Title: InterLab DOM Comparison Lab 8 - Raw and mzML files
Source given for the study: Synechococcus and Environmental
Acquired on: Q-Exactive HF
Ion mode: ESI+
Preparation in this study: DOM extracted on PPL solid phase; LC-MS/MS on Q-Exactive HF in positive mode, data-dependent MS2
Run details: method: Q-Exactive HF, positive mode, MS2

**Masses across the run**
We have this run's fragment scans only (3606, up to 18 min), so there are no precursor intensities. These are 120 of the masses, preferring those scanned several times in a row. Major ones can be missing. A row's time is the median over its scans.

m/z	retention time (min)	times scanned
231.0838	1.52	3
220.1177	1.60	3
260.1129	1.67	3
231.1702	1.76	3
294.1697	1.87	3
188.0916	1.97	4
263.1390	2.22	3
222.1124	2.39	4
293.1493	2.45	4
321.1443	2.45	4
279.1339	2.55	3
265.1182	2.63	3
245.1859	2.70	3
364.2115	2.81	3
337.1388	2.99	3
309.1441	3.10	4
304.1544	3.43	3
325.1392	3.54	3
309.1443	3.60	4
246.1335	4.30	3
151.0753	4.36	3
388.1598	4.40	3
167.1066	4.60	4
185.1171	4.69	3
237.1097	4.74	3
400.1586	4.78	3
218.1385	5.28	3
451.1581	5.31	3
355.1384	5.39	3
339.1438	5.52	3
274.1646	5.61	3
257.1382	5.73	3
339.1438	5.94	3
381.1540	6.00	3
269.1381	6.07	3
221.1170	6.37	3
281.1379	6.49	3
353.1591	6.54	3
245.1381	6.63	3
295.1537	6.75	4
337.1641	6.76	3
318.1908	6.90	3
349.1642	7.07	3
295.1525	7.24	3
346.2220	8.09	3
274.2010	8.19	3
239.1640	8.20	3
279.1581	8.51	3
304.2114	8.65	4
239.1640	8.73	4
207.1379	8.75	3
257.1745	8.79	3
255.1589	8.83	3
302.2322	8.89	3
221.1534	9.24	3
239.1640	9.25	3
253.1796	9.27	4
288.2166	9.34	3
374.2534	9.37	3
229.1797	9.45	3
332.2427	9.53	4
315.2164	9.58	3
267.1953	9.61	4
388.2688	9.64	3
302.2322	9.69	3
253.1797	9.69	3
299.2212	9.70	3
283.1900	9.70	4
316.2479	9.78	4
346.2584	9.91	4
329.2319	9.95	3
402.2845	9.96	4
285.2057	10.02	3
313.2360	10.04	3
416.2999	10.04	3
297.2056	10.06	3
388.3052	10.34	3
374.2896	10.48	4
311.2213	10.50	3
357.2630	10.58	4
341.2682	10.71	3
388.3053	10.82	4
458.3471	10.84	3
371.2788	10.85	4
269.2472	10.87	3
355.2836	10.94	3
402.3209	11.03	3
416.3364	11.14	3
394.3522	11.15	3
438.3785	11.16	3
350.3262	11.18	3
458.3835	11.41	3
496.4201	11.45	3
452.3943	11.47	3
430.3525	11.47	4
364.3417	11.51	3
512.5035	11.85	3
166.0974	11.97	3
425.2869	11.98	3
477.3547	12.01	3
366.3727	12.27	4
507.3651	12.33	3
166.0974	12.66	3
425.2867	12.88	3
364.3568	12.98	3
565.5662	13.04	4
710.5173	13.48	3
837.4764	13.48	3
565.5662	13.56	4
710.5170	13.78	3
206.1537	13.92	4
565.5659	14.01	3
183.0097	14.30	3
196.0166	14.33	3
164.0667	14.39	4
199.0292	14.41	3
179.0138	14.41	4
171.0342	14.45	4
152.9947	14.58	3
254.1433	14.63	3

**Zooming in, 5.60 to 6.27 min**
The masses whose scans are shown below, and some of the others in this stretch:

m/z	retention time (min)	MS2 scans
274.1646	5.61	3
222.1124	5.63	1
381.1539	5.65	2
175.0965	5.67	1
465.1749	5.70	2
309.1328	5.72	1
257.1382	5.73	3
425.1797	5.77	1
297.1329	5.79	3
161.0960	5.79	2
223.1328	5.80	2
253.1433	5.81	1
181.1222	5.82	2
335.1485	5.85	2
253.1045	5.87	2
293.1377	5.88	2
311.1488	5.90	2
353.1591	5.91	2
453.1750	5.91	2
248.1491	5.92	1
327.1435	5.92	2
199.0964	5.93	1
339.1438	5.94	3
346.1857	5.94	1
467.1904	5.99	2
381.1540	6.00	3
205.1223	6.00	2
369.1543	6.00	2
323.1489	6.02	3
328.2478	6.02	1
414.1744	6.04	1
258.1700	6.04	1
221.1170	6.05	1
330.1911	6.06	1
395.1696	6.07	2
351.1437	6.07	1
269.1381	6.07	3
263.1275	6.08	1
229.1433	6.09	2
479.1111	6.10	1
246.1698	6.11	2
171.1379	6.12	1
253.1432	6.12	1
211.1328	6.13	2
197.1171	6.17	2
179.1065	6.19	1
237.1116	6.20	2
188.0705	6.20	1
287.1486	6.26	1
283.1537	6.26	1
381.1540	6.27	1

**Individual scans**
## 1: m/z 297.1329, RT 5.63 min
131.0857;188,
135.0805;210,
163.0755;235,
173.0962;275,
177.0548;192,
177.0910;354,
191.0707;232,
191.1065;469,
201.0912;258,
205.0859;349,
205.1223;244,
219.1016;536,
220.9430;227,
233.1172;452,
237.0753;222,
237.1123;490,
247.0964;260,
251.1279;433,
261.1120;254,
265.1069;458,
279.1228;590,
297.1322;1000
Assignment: The ion is C15H21O6+. Confidence 0.99.
Peak assignments:
- 297.1322 C15H21O6+ (precursor)
- 279.1228 C15H19O5+ (H2O lost)
- 265.1069 C14H17O5+ (CH4O lost)
- 261.1120 C15H17O4+ (2 H2O lost)
- 251.1279 C14H19O4+ (CH2O2 lost)
- 247.0964 C14H15O4+
- 237.1123 C13H17O4+ (C2H4O2 lost)
- 237.0753 C12H13O5+ (C3H8O lost)
- 233.1172 C14H17O3+ (CH2O2 + H2O lost)
- 219.1016 C13H15O3+ (C2H6O3 lost)
- 205.1223 C13H17O2+ (C2H4O4 lost)
- 205.0859 C12H13O3+ (C3H8O3 lost)
- 201.0912 C13H13O2+
- 191.1065 C12H15O2+
- 191.0707 C11H11O3+
- 177.0910 C11H13O2+
- 177.0548 C10H9O3+
- 173.0962 C12H13O+
- 163.0755 C10H11O2+
- 135.0805 C9H11O+
- 131.0857 C10H11+

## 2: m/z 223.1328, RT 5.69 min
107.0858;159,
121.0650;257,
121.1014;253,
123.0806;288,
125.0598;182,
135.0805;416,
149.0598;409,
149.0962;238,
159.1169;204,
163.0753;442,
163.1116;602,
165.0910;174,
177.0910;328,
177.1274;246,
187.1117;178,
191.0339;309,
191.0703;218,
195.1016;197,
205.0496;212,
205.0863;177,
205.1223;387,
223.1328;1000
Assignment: The ion is C13H19O3+. Confidence 1.00.
Peak assignments:
- 223.1328 C13H19O3+ (precursor)
- 205.1223 C13H17O2+ (H2O lost)
- 195.1016 C11H15O3+ (C2H4 lost)
- 187.1117 C13H15O+ (2 H2O lost)
- 177.1274 C12H17O+ (CH2O2 lost)
- 177.0910 C11H13O2+ (C2H6O lost)
- 165.0910 C10H13O2+ (C3H6O lost)
- 163.1116 C11H15O+ (C2H4O2 lost)
- 163.0753 C10H11O2+ (C3H8O lost)
- 159.1169 C12H15+ (CH2O2 + H2O lost)
- 149.0962 C10H13O+ (C3H6O2 lost)
- 149.0598 C9H9O2+ (C4H10O lost)
- 135.0805 C9H11O+ (C4H8O2 lost)
- 125.0598 C7H9O2+ (C6H10O lost)
- 123.0806 C8H11O+
- 121.1014 C9H13+
- 121.0650 C8H9O+
- 107.0858 C8H11+

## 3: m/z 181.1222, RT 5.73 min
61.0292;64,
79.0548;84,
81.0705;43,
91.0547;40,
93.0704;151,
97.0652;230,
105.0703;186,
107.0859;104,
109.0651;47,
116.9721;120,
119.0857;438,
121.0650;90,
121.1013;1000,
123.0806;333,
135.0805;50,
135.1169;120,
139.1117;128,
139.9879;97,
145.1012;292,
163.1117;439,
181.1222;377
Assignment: The ion is C11H17O2+. Confidence 1.00.
Peak assignments:
- 181.1222 C11H17O2+ (precursor)
- 163.1117 C11H15O+ (H2O lost)
- 145.1012 C11H13+ (2 H2O lost)
- 139.1117 C9H15O+ (C2H2O lost)
- 135.1169 C10H15+ (CH2O2 lost)
- 135.0805 C9H11O+ (C2H6O lost)
- 123.0806 C8H11O+ (C3H6O lost)
- 121.1013 C9H13+ (C2H4O2 lost)
- 121.0650 C8H9O+ (C3H8O lost)
- 119.0857 C9H11+ (C2H6O2 lost)
- 109.0651 C7H9O+ (C4H8O lost)
- 107.0859 C8H11+ (C3H6O2 lost)
- 105.0703 C8H9+ (C3H8O2 lost)
- 97.0652 C6H9O+ (C5H8O lost)
- 93.0704 C7H9+ (C4H8O2 lost)
- 91.0547 C7H7+ (C4H10O2 lost)
- 81.0705 C6H9+
- 79.0548 C6H7+
- 61.0292 C2H5O2+

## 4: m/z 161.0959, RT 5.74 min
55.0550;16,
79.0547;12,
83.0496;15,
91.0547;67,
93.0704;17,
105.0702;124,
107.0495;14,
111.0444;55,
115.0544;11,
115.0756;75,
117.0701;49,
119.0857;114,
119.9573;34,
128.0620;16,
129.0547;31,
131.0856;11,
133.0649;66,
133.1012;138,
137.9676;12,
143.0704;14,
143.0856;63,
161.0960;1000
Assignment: The ion is C11H13O+. May be an in-source fragment. Confidence 1.00.
Peak assignments:
- 161.0960 C11H13O+ (precursor)
- 143.0856 C11H11+ (H2O lost)
- 133.1012 C10H13+ (CO lost)
- 133.0649 C9H9O+ (C2H4 lost)
- 131.0856 C10H11+ (CH2O lost)
- 128.0620 C10H8+•
- 119.0857 C9H11+ (C2H2O lost)
- 117.0701 C9H9+ (C2H4O lost)
- 115.0544 C9H7+ (C2H6O lost)
- 107.0495 C7H7O+ (C4H6 lost)
- 105.0702 C8H9+ (C3H4O lost)
- 93.0704 C7H9+ (C4H4O lost)
- 91.0547 C7H7+ (C4H6O lost)
- 83.0496 C5H7O+ (C6H6 lost)
- 79.0547 C6H7+ (C5H6O lost)
- 55.0550 C4H7+

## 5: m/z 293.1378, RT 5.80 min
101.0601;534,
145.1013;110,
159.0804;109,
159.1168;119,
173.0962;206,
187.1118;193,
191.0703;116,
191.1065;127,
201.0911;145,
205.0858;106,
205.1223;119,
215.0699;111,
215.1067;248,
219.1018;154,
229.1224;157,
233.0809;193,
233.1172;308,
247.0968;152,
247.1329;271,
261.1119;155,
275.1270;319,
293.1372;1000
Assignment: The ion is C16H21O5+. Confidence 0.99.
Peak assignments:
- 293.1372 C16H21O5+ (precursor)
- 261.1119 C15H17O4+ (CH4O lost)
- 247.1329 C15H19O3+ (CH2O2 lost)
- 247.0968 C14H15O4+ (C2H6O lost)
- 233.1172 C14H17O3+ (C2H4O2 lost)
- 233.0809 C13H13O4+ (C3H8O lost)
- 229.1224 C15H17O2+ (CH2O2 + H2O lost)
- 219.1018 C13H15O3+ (C3H6O2 lost)
- 215.1067 C14H15O2+ (C2H6O3 lost)
- 215.0699 C13H11O3+
- 205.1223 C13H17O2+ (C3H4O3 lost)
- 205.0858 C12H13O3+ (C4H8O2 lost)
- 201.0911 C13H13O2+ (C3H8O3 lost)
- 191.1065 C12H15O2+
- 191.0703 C11H11O3+
- 187.1118 C13H15O+
- 173.0962 C12H13O+
- 159.1168 C12H15+
- 159.0804 C11H11O+
- 145.1013 C11H13+
- 101.0601 C5H9O2+

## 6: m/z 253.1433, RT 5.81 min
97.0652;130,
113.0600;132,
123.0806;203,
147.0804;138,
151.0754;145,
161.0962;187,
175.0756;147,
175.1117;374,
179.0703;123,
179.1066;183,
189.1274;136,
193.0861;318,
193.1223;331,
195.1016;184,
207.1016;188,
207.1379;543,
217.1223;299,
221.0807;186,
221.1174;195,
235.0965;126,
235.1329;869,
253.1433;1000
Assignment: The ion is C14H21O4+. Confidence 1.00.
Peak assignments:
- 253.1433 C14H21O4+ (precursor)
- 235.1329 C14H19O3+ (H2O lost)
- 221.1174 C13H17O3+ (CH4O lost)
- 217.1223 C14H17O2+ (2 H2O lost)
- 207.1379 C13H19O2+ (CH2O2 lost)
- 207.1016 C12H15O3+ (C2H6O lost)
- 195.1016 C11H15O3+ (C3H6O lost)
- 193.1223 C12H17O2+ (C2H4O2 lost)
- 193.0861 C11H13O3+ (C3H8O lost)
- 189.1274 C13H17O+ (CH2O2 + H2O lost)
- 179.1066 C11H15O2+ (C3H6O2 lost)
- 179.0703 C10H11O3+ (C4H10O lost)
- 175.1117 C12H15O+ (C2H6O3 lost)
- 175.0756 C11H11O2+
- 161.0962 C11H13O+ (C3H8O3 lost)
- 151.0754 C9H11O2+
- 147.0804 C10H11O+
- 123.0806 C8H11O+
- 113.0600 C6H9O2+
- 97.0652 C6H9O+

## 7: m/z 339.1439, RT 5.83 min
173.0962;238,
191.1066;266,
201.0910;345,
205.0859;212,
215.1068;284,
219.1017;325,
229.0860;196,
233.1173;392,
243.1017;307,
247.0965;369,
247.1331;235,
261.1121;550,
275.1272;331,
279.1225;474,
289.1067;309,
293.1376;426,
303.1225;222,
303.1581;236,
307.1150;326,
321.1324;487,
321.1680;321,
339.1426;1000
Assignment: C17H23O7+; most likely C17H22O7 as [M+H]+. No structure assigned. Confidence 0.96.
Peak assignments:
- 339.1426 C17H23O7+ (precursor)
- 303.1225 C17H19O5+ (2 H2O lost)
- 289.1067 C16H17O5+
- 279.1225 C15H19O5+ (C2H4O2 lost)
- 261.1121 C15H17O4+ (C2H6O3 lost)
- 247.1331 C15H19O3+ (C2H4O4 lost)
- 247.0965 C14H15O4+ (C3H8O3 lost)
- 243.1017 C15H15O3+
- 233.1173 C14H17O3+
- 229.0860 C14H13O3+
- 219.1017 C13H15O3+
- 215.1068 C14H15O2+
- 205.0859 C12H13O3+
- 201.0910 C13H13O2+
- 191.1066 C12H15O2+
- 173.0962 C12H13O+

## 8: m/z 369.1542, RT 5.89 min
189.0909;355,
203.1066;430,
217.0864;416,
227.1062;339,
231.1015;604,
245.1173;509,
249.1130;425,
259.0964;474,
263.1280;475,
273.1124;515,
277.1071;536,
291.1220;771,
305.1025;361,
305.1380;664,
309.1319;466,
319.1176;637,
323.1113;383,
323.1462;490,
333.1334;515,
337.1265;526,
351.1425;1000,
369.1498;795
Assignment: Mass differences fit 2 H2O to 333.1334, CH2O2 + H2O to 305.1380, C6H12O6 to 189.0909.

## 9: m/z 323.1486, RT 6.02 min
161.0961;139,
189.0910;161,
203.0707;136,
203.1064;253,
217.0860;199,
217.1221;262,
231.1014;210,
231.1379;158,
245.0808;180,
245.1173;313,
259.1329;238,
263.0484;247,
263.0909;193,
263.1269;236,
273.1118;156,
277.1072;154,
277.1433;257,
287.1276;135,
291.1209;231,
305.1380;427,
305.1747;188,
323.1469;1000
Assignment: Ranked ion formulas (unconfirmed): C17H23O6+ 0.92. Top candidate: [M+H]+ of C17H22O6. Assuming C17H23O6+: assigned product ions: 305.1380 C17H21O5+, 287.1276 C17H19O4+, 277.1433 C16H21O4+, 277.1072 C15H17O5+, 273.1118 C16H17O4+, 259.1329 C16H19O3+, 245.1173 C15H17O3+, 245.0808 C14H13O4+, 231.1379 C15H19O2+, 231.1014 C14H15O3+, 217.1221 C14H17O2+, 217.0860 C13H13O3+, 203.1064 C13H15O2+, 203.0707 C12H11O3+, 189.0910 C12H13O2+, 161.0961 C11H13O+. Mass differences fit H2O to 305.1380, CH2O2 to 277.1433, C2H6O to 277.1072, CH2O2 + H2O to 259.1329.

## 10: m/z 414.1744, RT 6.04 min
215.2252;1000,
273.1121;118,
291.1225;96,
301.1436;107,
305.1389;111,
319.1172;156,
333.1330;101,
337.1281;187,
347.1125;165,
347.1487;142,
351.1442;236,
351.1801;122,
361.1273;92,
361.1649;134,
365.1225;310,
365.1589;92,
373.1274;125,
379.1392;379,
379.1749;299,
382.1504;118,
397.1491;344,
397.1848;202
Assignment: Mass differences fit NH3 to 397.1491, CH4O to 382.1504, H2O + NH3 to 379.1392.

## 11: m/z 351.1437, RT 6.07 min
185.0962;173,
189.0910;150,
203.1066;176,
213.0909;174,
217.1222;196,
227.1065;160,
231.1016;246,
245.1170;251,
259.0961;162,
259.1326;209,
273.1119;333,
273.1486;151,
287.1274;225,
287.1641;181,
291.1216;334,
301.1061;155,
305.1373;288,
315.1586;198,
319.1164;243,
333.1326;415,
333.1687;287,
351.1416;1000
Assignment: Mass differences fit CH2O2 + H2O to 287.1274, C6H10O5 to 189.0910.

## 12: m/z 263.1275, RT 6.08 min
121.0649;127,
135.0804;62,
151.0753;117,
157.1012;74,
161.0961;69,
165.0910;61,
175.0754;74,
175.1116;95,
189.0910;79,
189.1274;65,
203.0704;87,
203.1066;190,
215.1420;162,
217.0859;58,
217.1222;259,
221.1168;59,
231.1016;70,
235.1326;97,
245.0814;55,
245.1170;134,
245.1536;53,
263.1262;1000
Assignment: Mass differences fit H2O to 245.1170, CO to 235.1326, CH2O2 to 217.1222, C2H4O2 to 203.1066. By mass alone: 161.0961 C11H13O+, 157.1012 C12H13+, 135.0804 C9H11O+, 121.0649 C8H9O+.

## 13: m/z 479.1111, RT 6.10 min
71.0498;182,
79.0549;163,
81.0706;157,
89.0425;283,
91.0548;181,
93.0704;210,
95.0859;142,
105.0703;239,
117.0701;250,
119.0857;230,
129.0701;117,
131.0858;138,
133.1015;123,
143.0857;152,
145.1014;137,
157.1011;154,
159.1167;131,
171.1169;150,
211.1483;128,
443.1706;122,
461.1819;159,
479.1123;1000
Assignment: Ranked ion formulas (unconfirmed): C21H23N2O9S+ 0.28. By mass alone: 171.1169 C13H15+, 159.1167 C12H15+, 157.1011 C12H13+, 145.1014 C11H13+, 143.0857 C11H11+, 133.1015 C10H13+, 131.0858 C10H11+, 129.0701 C10H9+, 119.0857 C9H11+, 117.0701 C9H9+, 105.0703 C8H9+, 95.0859 C7H11+, 93.0704 C7H9+, 91.0548 C7H7+, 79.0549 C6H7+.

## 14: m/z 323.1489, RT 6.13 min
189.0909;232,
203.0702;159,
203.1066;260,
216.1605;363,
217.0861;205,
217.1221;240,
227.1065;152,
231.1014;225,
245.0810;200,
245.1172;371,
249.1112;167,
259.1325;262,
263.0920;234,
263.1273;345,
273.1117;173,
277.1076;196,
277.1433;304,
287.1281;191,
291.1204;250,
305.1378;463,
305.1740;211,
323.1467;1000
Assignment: Mass differences fit 2 H2O to 287.1281, CH2O2 to 277.1433, C2H6O to 277.1076, CH2O2 + H2O to 259.1325.

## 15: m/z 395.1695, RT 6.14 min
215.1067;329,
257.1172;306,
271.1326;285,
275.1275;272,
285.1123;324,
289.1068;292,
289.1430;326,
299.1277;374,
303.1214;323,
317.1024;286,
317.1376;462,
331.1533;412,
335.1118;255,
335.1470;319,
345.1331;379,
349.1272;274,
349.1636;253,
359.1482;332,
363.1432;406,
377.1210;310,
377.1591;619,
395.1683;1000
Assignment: Mass differences fit H2O to 377.1591, CH4O to 363.1432, 2 H2O to 359.1482, CH2O2 + H2O to 331.1533.

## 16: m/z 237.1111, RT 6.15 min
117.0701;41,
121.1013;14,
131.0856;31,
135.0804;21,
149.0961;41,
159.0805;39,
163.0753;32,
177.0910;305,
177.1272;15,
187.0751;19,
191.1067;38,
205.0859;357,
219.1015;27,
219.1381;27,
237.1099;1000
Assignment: Ranked ion formulas (unconfirmed): C8H18ClN4O2+ 0.15. Mass differences fit CH4O to 205.0859, CH2O2 to 191.1067, C2H4O2 to 177.0910. By mass alone: 159.0805 C11H11O+, 149.0961 C10H13O+, 135.0804 C9H11O+, 131.0856 C10H11+, 117.0701 C9H9+.

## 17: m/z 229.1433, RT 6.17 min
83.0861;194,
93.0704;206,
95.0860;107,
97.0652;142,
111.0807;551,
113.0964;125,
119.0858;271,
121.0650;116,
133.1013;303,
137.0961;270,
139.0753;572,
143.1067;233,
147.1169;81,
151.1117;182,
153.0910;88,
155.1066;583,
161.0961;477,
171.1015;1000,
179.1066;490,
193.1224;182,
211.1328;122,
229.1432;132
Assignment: The ion is C12H21O4+. Confidence 1.00.
Peak assignments:
- 229.1432 C12H21O4+ (precursor)
- 211.1328 C12H19O3+ (H2O lost)
- 193.1224 C12H17O2+ (2 H2O lost)
- 179.1066 C11H15O2+
- 171.1015 C9H15O3+ (C3H6O lost)
- 161.0961 C11H13O+
- 155.1066 C9H15O2+ (C3H6O2 lost)
- 153.0910 C9H13O2+ (C3H8O2 lost)
- 151.1117 C10H15O+ (C2H6O3 lost)
- 147.1169 C11H15+
- 143.1067 C8H15O2+ (C4H6O2 lost)
- 139.0753 C8H11O2+ (C4H10O2 lost)
- 137.0961 C9H13O+ (C3H8O3 lost)
- 133.1013 C10H13+
- 121.0650 C8H9O+
- 119.0858 C9H11+
- 113.0964 C7H13O+
- 111.0807 C7H11O+
- 97.0652 C6H9O+
- 95.0860 C7H11+
- 93.0704 C7H9+
- 83.0861 C6H11+

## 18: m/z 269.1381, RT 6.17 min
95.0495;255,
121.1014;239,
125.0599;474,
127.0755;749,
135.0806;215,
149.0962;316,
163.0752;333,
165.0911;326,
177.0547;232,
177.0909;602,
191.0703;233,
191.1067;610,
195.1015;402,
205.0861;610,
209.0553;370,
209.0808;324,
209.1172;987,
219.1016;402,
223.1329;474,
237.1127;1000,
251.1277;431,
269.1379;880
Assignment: The ion is C14H21O5+. Confidence 0.99.
Peak assignments:
- 269.1379 C14H21O5+ (precursor)
- 251.1277 C14H19O4+ (H2O lost)
- 237.1127 C13H17O4+ (CH4O lost)
- 223.1329 C13H19O3+ (CH2O2 lost)
- 219.1016 C13H15O3+
- 209.1172 C12H17O3+ (C2H4O2 lost)
- 209.0808 C11H13O4+ (C3H8O lost)
- 205.0861 C12H13O3+
- 195.1015 C11H15O3+ (C3H6O2 lost)
- 191.1067 C12H15O2+ (C2H6O3 lost)
- 191.0703 C11H11O3+
- 177.0909 C11H13O2+ (C3H8O3 lost)
- 165.0911 C10H13O2+
- 163.0752 C10H11O2+
- 149.0962 C10H13O+
- 135.0806 C9H11O+
- 127.0755 C7H11O2+
- 125.0599 C7H9O2+
- 121.1014 C9H13+
- 95.0495 C6H7O+

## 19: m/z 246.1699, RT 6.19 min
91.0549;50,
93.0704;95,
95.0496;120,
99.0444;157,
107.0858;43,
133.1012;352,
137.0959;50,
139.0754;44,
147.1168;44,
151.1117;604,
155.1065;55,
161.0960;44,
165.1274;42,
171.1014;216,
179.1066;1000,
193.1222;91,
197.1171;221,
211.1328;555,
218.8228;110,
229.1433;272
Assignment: The ion is C12H24NO4+. Confidence 1.00.
Peak assignments:
- 229.1433 C12H21O4+ (NH3 lost)
- 211.1328 C12H19O3+ (H2O + NH3 lost)
- 197.1171 C11H17O3+
- 193.1222 C12H17O2+ (2 H2O + NH3 lost)
- 179.1066 C11H15O2+
- 171.1014 C9H15O3+ (C3H9NO lost)
- 165.1274 C11H17O+
- 161.0960 C11H13O+
- 155.1065 C9H15O2+ (C3H9NO2 lost)
- 151.1117 C10H15O+
- 147.1168 C11H15+
- 137.0959 C9H13O+
- 133.1012 C10H13+
- 107.0858 C8H11+
- 99.0444 C5H7O2+
- 95.0496 C6H7O+
- 93.0704 C7H9+
- 91.0549 C7H7+

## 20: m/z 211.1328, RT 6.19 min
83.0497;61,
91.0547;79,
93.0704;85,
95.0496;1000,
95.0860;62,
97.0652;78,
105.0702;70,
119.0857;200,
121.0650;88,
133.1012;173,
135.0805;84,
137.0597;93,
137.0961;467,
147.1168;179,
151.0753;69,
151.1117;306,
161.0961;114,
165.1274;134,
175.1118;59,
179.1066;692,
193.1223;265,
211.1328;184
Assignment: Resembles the [M+H]+ spectrum of Methyl jasmonate (CCC=CCC1C(=O)CCC1CC(=O)OC, m/z 225.1485); the precursor differs by -CH2. Likely C12H18O3, observed as [M+H]+. Reads as one CH2 fewer (demethylated form or lower homolog). The formula is firmer than the structure.
Peak assignments:
- 211.1328 C12H19O3+ (precursor)
- 193.1223 C12H17O2+ (H2O lost)
- 179.1066 C11H15O2+ (CH4O lost)
- 175.1118 C12H15O+ (2 H2O lost)
- 165.1274 C11H17O+ (CH2O2 lost)
- 161.0961 C11H13O+
- 151.1117 C10H15O+ (C2H4O2 lost)
- 151.0753 C9H11O2+ (C3H8O lost)
- 147.1168 C11H15+ (CH2O2 + H2O lost)
- 137.0961 C9H13O+ (C3H6O2 lost)
- 137.0597 C8H9O2+ (C4H10O lost)
- 135.0805 C9H11O+ (C3H8O2 lost)
- 133.1012 C10H13+ (C2H6O3 lost)
- 119.0857 C9H11+ (C3H8O3 lost)
- 105.0702 C8H9+
- 97.0652 C6H9O+
- 95.0860 C7H11+
- 95.0496 C6H7O+
- 93.0704 C7H9+
- 91.0547 C7H7+
- 83.0497 C5H7O+

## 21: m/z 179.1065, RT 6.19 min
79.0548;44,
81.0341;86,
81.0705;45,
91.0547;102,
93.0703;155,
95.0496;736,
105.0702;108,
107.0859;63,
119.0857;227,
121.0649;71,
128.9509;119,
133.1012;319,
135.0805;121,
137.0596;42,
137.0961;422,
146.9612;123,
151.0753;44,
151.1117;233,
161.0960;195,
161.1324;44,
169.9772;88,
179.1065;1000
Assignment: The ion is C11H15O2+. Confidence 1.00.
Peak assignments:
- 179.1065 C11H15O2+ (precursor)
- 161.0960 C11H13O+ (H2O lost)
- 151.1117 C10H15O+ (CO lost)
- 151.0753 C9H11O2+ (C2H4 lost)
- 137.0961 C9H13O+ (C2H2O lost)
- 137.0596 C8H9O2+ (C3H6 lost)
- 135.0805 C9H11O+ (C2H4O lost)
- 133.1012 C10H13+ (CH2O2 lost)
- 121.0649 C8H9O+ (C3H6O lost)
- 119.0857 C9H11+ (C2H4O2 lost)
- 107.0859 C8H11+ (C3H4O2 lost)
- 105.0702 C8H9+ (C3H6O2 lost)
- 95.0496 C6H7O+ (C5H8O lost)
- 93.0703 C7H9+ (C4H6O2 lost)
- 91.0547 C7H7+ (C4H8O2 lost)
- 81.0705 C6H9+ (C5H6O2 lost)
- 81.0341 C5H5O+ (C6H10O lost)
- 79.0548 C6H7+

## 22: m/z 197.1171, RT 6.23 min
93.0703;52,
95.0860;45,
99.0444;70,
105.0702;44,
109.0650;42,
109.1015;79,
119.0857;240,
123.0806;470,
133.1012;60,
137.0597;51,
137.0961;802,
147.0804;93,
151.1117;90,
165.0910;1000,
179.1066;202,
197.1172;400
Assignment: The ion is C11H17O3+. Confidence 1.00.
Peak assignments:
- 197.1172 C11H17O3+ (precursor)
- 179.1066 C11H15O2+ (H2O lost)
- 165.0910 C10H13O2+ (CH4O lost)
- 151.1117 C10H15O+ (CH2O2 lost)
- 147.0804 C10H11O+
- 137.0961 C9H13O+ (C2H4O2 lost)
- 137.0597 C8H9O2+ (C3H8O lost)
- 133.1012 C10H13+ (CH2O2 + H2O lost)
- 123.0806 C8H11O+ (C3H6O2 lost)
- 119.0857 C9H11+ (C2H6O3 lost)
- 109.1015 C8H13+ (C3H4O3 lost)
- 109.0650 C7H9O+ (C4H8O2 lost)
- 105.0702 C8H9+ (C3H8O3 lost)
- 99.0444 C5H7O2+ (C6H10O lost)
- 95.0860 C7H11+
- 93.0703 C7H9+

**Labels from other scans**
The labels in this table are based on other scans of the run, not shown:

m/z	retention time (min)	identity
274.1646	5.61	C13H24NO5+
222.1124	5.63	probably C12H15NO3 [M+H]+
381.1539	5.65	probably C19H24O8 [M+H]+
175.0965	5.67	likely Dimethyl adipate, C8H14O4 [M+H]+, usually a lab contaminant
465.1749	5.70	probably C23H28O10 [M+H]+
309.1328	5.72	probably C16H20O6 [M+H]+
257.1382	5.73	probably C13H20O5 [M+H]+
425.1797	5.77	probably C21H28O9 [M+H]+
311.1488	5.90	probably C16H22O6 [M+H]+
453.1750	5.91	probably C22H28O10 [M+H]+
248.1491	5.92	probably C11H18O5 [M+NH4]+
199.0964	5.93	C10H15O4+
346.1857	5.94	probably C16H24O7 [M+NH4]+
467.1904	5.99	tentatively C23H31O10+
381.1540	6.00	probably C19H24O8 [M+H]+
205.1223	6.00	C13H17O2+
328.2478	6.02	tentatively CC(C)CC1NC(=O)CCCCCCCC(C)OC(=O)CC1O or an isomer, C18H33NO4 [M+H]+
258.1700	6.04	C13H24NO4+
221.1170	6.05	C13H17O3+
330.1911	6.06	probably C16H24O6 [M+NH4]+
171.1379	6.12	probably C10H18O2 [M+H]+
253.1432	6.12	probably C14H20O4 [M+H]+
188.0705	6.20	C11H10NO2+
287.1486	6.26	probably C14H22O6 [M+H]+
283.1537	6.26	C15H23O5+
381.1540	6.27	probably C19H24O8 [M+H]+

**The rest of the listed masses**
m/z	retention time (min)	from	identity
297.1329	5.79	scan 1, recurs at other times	C15H21O6+ (perhaps background, or a peak's tail)
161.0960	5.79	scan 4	C11H13O+
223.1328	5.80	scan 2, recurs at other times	C13H19O3+ (perhaps background, or a peak's tail)
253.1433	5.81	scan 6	C14H21O4+
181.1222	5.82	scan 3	C11H17O2+
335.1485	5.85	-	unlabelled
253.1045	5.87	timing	probably [M+Na]+ of the molecule that gives 248.1491 (C11H18O5)
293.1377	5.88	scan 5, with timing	probably [M+H-H2O]+ of the molecule that gives 311.1488 (C16H22O6)
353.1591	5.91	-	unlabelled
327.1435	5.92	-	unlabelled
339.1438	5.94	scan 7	probably C17H22O7 [M+H]+
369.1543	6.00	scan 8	unlabelled
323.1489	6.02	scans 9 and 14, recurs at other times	unlabelled (perhaps background, or a peak's tail)
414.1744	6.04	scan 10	unlabelled
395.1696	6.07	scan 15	unlabelled
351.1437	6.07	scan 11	unlabelled
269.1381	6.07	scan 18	C14H21O5+
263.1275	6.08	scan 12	unlabelled
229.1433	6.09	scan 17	C12H21O4+
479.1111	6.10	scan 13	unlabelled
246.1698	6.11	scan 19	C12H24NO4+
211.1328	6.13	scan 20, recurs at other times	probably C12H18O3 [M+H]+ (perhaps background, or a peak's tail)
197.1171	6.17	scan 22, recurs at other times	C11H17O3+ (perhaps background, or a peak's tail)
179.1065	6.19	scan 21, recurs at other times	C11H15O2+ (perhaps background, or a peak's tail)
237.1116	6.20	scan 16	unlabelled

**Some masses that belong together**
- At 5.90 min, 2 masses probably come from one molecule, C16H22O6: 311.1488 [M+H]+ and 293.1377 [M+H-H2O]+.
- At 5.92 min, 2 masses probably come from one molecule, C11H18O5: 248.1491 [M+NH4]+ and 253.1045 [M+Na]+.